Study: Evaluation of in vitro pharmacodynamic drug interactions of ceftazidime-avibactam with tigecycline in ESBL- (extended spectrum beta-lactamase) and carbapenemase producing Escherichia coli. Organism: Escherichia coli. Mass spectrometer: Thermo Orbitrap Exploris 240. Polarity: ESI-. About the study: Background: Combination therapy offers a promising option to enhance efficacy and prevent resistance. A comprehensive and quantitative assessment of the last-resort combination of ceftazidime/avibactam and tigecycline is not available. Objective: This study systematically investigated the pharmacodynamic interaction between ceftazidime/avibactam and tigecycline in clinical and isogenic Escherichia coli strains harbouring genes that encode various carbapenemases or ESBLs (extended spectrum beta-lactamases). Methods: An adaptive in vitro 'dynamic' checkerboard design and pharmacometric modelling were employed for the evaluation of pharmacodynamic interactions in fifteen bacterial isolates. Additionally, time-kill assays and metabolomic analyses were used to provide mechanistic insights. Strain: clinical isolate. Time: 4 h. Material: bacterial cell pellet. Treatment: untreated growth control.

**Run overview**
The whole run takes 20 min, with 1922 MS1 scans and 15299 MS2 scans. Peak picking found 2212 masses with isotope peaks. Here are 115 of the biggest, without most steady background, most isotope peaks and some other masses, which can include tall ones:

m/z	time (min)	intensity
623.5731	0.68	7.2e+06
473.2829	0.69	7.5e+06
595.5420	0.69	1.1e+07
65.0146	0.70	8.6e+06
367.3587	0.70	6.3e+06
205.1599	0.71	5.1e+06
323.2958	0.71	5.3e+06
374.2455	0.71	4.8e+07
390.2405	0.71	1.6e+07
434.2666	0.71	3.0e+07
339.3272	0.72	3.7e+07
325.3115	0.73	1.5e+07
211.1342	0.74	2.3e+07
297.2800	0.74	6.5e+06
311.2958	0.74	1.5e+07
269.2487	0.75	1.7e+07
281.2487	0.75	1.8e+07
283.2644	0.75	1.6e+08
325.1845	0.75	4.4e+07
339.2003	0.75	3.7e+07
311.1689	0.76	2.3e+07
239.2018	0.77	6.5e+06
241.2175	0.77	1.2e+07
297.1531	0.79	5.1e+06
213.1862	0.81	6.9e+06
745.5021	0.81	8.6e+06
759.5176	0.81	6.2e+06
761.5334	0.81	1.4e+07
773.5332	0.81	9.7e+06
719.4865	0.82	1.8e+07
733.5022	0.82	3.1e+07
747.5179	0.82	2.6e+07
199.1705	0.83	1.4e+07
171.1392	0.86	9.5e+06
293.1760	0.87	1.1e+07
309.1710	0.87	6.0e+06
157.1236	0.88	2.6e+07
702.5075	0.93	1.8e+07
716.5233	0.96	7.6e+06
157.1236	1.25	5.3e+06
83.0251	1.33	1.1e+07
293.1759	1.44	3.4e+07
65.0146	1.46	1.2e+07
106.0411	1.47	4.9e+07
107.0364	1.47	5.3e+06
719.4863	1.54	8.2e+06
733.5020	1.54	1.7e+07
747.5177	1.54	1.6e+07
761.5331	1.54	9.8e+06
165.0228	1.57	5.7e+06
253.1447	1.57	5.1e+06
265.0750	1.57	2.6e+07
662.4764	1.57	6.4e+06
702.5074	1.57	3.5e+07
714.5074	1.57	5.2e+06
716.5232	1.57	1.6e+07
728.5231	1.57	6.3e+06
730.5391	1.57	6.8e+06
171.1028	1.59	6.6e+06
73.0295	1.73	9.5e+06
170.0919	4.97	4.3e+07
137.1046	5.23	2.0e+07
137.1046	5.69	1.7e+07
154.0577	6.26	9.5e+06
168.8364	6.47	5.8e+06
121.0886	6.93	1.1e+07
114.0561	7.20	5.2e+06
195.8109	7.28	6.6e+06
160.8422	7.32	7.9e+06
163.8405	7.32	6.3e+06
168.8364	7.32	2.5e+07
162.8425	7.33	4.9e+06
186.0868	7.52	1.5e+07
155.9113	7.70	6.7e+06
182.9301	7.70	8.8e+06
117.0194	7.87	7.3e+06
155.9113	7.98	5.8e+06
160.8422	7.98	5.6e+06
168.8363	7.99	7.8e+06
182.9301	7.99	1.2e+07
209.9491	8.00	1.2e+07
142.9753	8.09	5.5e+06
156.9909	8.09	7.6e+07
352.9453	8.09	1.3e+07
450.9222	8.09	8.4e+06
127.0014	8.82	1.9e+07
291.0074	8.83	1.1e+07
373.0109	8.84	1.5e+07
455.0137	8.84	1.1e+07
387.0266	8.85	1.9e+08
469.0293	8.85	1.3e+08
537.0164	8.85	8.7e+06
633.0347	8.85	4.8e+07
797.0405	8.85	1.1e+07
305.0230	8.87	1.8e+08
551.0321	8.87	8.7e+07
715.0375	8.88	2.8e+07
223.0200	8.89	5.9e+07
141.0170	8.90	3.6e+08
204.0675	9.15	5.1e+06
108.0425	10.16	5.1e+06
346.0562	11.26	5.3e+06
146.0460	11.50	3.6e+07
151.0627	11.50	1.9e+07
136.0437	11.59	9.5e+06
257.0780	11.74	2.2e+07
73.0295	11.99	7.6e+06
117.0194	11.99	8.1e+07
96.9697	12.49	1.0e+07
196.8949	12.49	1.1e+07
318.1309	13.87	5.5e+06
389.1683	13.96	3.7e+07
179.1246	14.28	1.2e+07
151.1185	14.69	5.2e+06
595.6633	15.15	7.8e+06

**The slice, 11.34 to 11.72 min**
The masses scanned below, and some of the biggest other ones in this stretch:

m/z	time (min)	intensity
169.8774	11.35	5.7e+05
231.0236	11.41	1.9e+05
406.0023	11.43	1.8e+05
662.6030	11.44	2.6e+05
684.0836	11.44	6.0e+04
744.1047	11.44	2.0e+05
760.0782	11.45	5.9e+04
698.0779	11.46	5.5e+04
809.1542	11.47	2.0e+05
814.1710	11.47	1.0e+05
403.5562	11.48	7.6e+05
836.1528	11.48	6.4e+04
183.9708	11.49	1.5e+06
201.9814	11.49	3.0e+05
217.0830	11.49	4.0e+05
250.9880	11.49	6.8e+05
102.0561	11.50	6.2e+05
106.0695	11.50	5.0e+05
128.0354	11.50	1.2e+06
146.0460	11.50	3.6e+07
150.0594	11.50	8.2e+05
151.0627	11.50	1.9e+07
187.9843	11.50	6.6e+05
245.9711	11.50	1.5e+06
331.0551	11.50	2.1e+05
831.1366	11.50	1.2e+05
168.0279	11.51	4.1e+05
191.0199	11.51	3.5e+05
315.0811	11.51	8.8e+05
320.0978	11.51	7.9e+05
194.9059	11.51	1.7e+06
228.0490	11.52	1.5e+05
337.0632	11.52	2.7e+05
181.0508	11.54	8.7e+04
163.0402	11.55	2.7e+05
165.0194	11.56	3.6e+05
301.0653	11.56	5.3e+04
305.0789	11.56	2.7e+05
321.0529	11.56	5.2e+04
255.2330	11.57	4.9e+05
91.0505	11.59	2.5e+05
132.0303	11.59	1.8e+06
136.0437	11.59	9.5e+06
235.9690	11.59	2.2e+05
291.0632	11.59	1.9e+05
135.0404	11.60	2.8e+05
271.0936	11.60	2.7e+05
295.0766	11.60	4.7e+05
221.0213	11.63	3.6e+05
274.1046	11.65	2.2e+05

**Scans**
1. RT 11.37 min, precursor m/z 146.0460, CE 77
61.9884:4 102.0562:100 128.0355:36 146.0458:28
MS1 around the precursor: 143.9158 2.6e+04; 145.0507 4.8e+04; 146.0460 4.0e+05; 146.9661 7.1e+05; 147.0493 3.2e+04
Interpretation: Likely glutamic acid, NC(CCC(=O)O)C(=O)O (C5H9NO4, [M-H]-).
Structure candidates for C5H9NO4 [M-H]-, most likely first:
- 90% glutamic acid, NC(CCC(=O)O)C(=O)O
- 10% none of these
Peak assignments:
- 102.0562: C4H8NO2- (CO2 lost)
- 128.0355: C5H6NO3- (H2O lost)
- 146.0458: C5H8NO4- (precursor)

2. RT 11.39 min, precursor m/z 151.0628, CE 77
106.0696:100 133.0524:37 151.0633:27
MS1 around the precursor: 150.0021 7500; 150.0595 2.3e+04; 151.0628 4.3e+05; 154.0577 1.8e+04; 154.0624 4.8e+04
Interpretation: Best ion formula, uncertain: C6H7N4O-. A better scan would help confirm this. Much of the strong signal is not assigned to this ion.

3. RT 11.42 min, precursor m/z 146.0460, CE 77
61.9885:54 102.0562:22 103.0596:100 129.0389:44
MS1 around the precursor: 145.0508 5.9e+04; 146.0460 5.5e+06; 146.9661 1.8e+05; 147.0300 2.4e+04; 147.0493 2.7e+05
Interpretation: Ion formula C5H8NO4-; adduct and structure open. Much of the strong signal is not assigned to this ion.

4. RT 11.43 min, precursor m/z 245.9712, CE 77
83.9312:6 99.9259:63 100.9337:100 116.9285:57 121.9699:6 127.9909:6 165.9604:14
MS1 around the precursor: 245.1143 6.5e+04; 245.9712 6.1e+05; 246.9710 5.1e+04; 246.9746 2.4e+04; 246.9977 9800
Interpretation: Reads as inorganic or metal-containing ion.

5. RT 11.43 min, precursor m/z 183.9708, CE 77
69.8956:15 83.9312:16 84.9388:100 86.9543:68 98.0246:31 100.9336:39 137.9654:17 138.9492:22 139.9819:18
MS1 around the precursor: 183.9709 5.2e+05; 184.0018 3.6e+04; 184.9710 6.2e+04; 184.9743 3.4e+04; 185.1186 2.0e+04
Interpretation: Reads as inorganic or metal-containing ion.

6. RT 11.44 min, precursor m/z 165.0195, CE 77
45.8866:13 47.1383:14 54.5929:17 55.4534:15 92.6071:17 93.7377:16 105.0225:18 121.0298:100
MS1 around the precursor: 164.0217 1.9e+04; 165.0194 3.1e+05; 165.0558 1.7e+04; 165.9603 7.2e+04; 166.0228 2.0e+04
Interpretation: C8H5O4-; most likely C8H6O4 as [M-H]-. No structure assigned. Much of the strong signal is not assigned to this ion.

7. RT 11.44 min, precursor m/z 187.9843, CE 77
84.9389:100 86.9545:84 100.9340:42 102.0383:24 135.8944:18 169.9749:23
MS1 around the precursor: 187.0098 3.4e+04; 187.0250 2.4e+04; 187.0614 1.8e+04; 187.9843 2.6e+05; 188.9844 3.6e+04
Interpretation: Reads as inorganic or metal-containing ion.

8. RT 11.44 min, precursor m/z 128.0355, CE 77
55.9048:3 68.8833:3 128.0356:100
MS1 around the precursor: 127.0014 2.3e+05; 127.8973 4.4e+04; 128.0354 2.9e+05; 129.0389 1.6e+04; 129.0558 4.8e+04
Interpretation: Appears at about the same time as scan 1, whose fragments include this mass, so it may be a piece broken off in the ion source. From this scan alone: Best ion formula, uncertain: C5H6NO3-. A better scan would help confirm this.

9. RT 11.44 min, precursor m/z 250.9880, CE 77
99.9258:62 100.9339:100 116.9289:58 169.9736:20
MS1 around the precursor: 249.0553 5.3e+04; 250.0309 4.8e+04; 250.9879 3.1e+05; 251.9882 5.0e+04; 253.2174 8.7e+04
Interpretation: Reads as inorganic or metal-containing ion.

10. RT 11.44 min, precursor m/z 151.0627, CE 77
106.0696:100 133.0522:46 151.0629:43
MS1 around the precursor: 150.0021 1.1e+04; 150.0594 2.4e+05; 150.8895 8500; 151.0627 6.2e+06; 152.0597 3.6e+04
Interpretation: Best ion formula, uncertain: C6H7N4O-. A better scan would help confirm this. Much of the strong signal is not assigned to this ion.

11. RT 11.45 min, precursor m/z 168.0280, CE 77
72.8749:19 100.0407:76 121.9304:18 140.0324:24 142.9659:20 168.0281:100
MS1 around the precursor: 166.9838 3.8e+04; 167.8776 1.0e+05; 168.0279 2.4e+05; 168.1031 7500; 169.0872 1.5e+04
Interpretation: Appears at about the same time as scan 1, and the two masses fit one molecule, C5H9NO4, as [M-H]- there and [M+Na-2H]- here. From this scan alone: Reads as salt cluster ion (C5H7NO4Na-). A better scan would help confirm this.

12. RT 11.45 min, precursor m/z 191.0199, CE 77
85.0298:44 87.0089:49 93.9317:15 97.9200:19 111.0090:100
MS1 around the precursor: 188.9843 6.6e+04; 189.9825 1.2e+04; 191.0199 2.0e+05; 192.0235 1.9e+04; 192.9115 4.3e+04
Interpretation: Tentatively Citric acid, O=C(O)CC(O)(CC(=O)O)C(=O)O or a related isomer (C6H8O7, [M-H]-).
Structure candidates for C6H8O7 [M-H]-, most likely first:
- 48% Citric acid, O=C(O)CC(O)(CC(=O)O)C(=O)O
- 12% 2-(dioxiran-3-ylmethyl)-2-hydroxybutanedioic acid, O=C(O)CC(O)(CC1OO1)C(=O)O
- 40% none of these
Peak assignments:
- 85.0298: C4H5O2- (C2H2O5 lost)
- 87.0089: C3H3O3- (C3H4O4 lost)
- 111.0090: C5H3O3- (CH4O4 lost)

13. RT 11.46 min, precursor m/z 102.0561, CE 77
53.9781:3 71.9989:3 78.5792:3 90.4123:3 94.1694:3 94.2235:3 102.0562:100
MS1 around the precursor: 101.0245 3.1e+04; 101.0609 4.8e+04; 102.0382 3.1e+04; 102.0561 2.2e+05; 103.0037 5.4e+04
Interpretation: Elutes with scan 1, which has this ion among its fragments, so it may be a piece broken off in the ion source. Going by this scan only: Ion formula C4H8NO2-; adduct and structure open. A better scan would help confirm this.

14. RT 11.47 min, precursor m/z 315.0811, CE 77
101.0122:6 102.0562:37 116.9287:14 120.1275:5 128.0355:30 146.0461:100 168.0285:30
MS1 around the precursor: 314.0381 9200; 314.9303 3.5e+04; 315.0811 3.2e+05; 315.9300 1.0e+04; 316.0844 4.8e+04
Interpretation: Comes out with scan 1, and the two masses fit one molecule, C5H9NO4, as [M-H]- there and [2M+Na-2H]- here. From this scan alone: Unknown.

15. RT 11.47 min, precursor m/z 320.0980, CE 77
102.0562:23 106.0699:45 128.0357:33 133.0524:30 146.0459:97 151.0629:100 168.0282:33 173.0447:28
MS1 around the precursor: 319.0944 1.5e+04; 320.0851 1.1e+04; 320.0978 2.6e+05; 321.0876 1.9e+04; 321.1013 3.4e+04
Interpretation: Reads as magnesium adduct ion (MgC12H16N4O5-).

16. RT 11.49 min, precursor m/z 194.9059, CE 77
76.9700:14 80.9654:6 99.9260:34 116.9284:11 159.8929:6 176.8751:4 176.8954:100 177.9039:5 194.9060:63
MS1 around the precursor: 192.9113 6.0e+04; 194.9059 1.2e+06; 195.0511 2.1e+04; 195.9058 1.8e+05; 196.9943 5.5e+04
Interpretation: Reads as inorganic or metal-containing ion.

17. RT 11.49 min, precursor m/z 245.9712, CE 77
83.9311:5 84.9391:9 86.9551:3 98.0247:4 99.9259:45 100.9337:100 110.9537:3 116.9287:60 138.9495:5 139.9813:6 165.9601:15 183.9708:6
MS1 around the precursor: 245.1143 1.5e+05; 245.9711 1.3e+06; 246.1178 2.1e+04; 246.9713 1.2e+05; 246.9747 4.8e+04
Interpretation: Reads as inorganic or metal-containing ion.

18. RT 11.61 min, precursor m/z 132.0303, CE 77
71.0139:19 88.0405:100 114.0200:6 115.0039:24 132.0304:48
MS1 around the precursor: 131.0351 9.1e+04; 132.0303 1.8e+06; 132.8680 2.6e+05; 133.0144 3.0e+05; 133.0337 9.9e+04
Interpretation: Ion formula C4H6NO4-; adduct and structure open.
Peak assignments:
- 71.0139: C3H3O2- (CH3NO2 lost)
- 88.0405: C3H6NO2- (CO2 lost)
- 114.0200: C4H4NO3- (H2O lost)
- 115.0039: C4H3O4- (NH3 lost)
- 132.0304: C4H6NO4- (precursor)

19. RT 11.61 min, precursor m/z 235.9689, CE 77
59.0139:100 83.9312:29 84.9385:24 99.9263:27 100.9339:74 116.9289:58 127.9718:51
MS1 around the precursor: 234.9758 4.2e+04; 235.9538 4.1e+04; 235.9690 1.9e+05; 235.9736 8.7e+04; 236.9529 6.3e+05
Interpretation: Reads as inorganic or metal-containing ion.

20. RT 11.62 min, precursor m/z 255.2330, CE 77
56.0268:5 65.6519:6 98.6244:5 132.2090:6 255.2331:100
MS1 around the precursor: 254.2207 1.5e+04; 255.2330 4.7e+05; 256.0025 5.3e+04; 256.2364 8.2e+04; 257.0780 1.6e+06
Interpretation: Ion formula C16H31O2-; adduct and structure open. A better scan would help confirm this.

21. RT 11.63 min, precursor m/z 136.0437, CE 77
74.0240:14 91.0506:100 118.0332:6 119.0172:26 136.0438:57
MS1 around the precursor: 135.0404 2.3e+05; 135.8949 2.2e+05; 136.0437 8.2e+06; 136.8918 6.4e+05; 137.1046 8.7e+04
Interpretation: Best ion formula, uncertain: C4H10NO2S-. Much of the strong signal is not assigned to this ion.

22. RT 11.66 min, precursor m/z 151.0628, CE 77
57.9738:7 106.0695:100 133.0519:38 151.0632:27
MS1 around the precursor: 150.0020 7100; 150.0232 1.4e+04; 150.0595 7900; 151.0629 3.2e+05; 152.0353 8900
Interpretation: Best ion formula, uncertain: C6H7N4O-. Much of the strong signal is not assigned to this ion.

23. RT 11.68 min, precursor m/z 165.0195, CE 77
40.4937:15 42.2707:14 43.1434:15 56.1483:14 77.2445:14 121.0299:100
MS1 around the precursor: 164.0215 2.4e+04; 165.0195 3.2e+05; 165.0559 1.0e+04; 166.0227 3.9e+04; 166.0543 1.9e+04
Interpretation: C8H5O4-; most likely C8H6O4 as [M-H]-. No structure assigned. A better scan would help confirm this.
Peak assignments:
- 121.0299: C7H5O2- (CO2 lost)

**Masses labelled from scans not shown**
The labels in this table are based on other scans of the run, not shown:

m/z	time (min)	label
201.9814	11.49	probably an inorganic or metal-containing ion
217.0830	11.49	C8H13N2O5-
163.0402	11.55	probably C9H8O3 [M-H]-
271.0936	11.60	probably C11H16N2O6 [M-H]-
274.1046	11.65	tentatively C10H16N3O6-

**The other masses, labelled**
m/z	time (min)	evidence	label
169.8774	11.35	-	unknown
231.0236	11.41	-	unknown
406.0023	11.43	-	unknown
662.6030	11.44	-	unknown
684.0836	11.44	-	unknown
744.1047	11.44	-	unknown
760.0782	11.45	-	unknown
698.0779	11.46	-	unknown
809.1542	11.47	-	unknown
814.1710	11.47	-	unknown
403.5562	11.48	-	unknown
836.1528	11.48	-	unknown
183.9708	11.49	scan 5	probably an inorganic or metal-containing ion
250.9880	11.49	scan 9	probably an inorganic or metal-containing ion
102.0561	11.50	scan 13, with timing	C4H8NO2-, probably an in-source fragment of the molecule that gives 146.0460 (likely glutamic acid)
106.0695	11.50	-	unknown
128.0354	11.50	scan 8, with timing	C5H6NO3-, probably an in-source fragment of the molecule that gives 146.0460 (likely glutamic acid)
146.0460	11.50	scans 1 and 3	likely glutamic acid, C5H9NO4 [M-H]-
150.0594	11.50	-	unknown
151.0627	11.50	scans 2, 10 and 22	tentatively C6H7N4O- (the spectrum may be mixed)
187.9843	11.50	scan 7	probably an inorganic or metal-containing ion
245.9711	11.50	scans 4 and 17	probably an inorganic or metal-containing ion
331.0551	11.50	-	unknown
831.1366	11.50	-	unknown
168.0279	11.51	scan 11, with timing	probably [M+Na-2H]- of the molecule that gives 146.0460 (likely glutamic acid)
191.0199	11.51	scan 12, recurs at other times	tentatively Citric acid or an isomer, C6H8O7 [M-H]- (perhaps background, or a peak's tail)
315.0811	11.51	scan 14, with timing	probably [2M+Na-2H]- of the molecule that gives 146.0460 (likely glutamic acid)
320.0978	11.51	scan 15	probably a magnesium adduct ion
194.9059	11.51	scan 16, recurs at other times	probably an inorganic or metal-containing ion (perhaps background, or a peak's tail)
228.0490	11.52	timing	probably [M-H+CH3COONa]- of the molecule that gives 146.0460 (likely glutamic acid)
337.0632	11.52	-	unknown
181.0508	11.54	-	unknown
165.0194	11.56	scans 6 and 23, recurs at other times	probably C8H6O4 [M-H]- (the spectrum may be mixed) (perhaps background, or a peak's tail)
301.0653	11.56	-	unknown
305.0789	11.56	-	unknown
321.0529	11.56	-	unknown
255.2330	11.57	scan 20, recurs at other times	probably C16H31O2- (perhaps background, or a peak's tail)
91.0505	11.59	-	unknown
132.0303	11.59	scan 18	C4H6NO4-
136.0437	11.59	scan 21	tentatively C4H10NO2S- (the spectrum may be mixed)
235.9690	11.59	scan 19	probably an inorganic or metal-containing ion
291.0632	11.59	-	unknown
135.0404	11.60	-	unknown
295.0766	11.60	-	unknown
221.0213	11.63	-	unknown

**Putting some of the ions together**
- At 11.50 min, 6 masses probably come from one molecule, likely glutamic acid (C5H9NO4): 146.0460 [M-H]-, 168.0279 [M+Na-2H]-, 228.0490 [M-H+CH3COONa]-, 315.0811 [2M+Na-2H]-, 102.0561 fragment and 128.0354 fragment.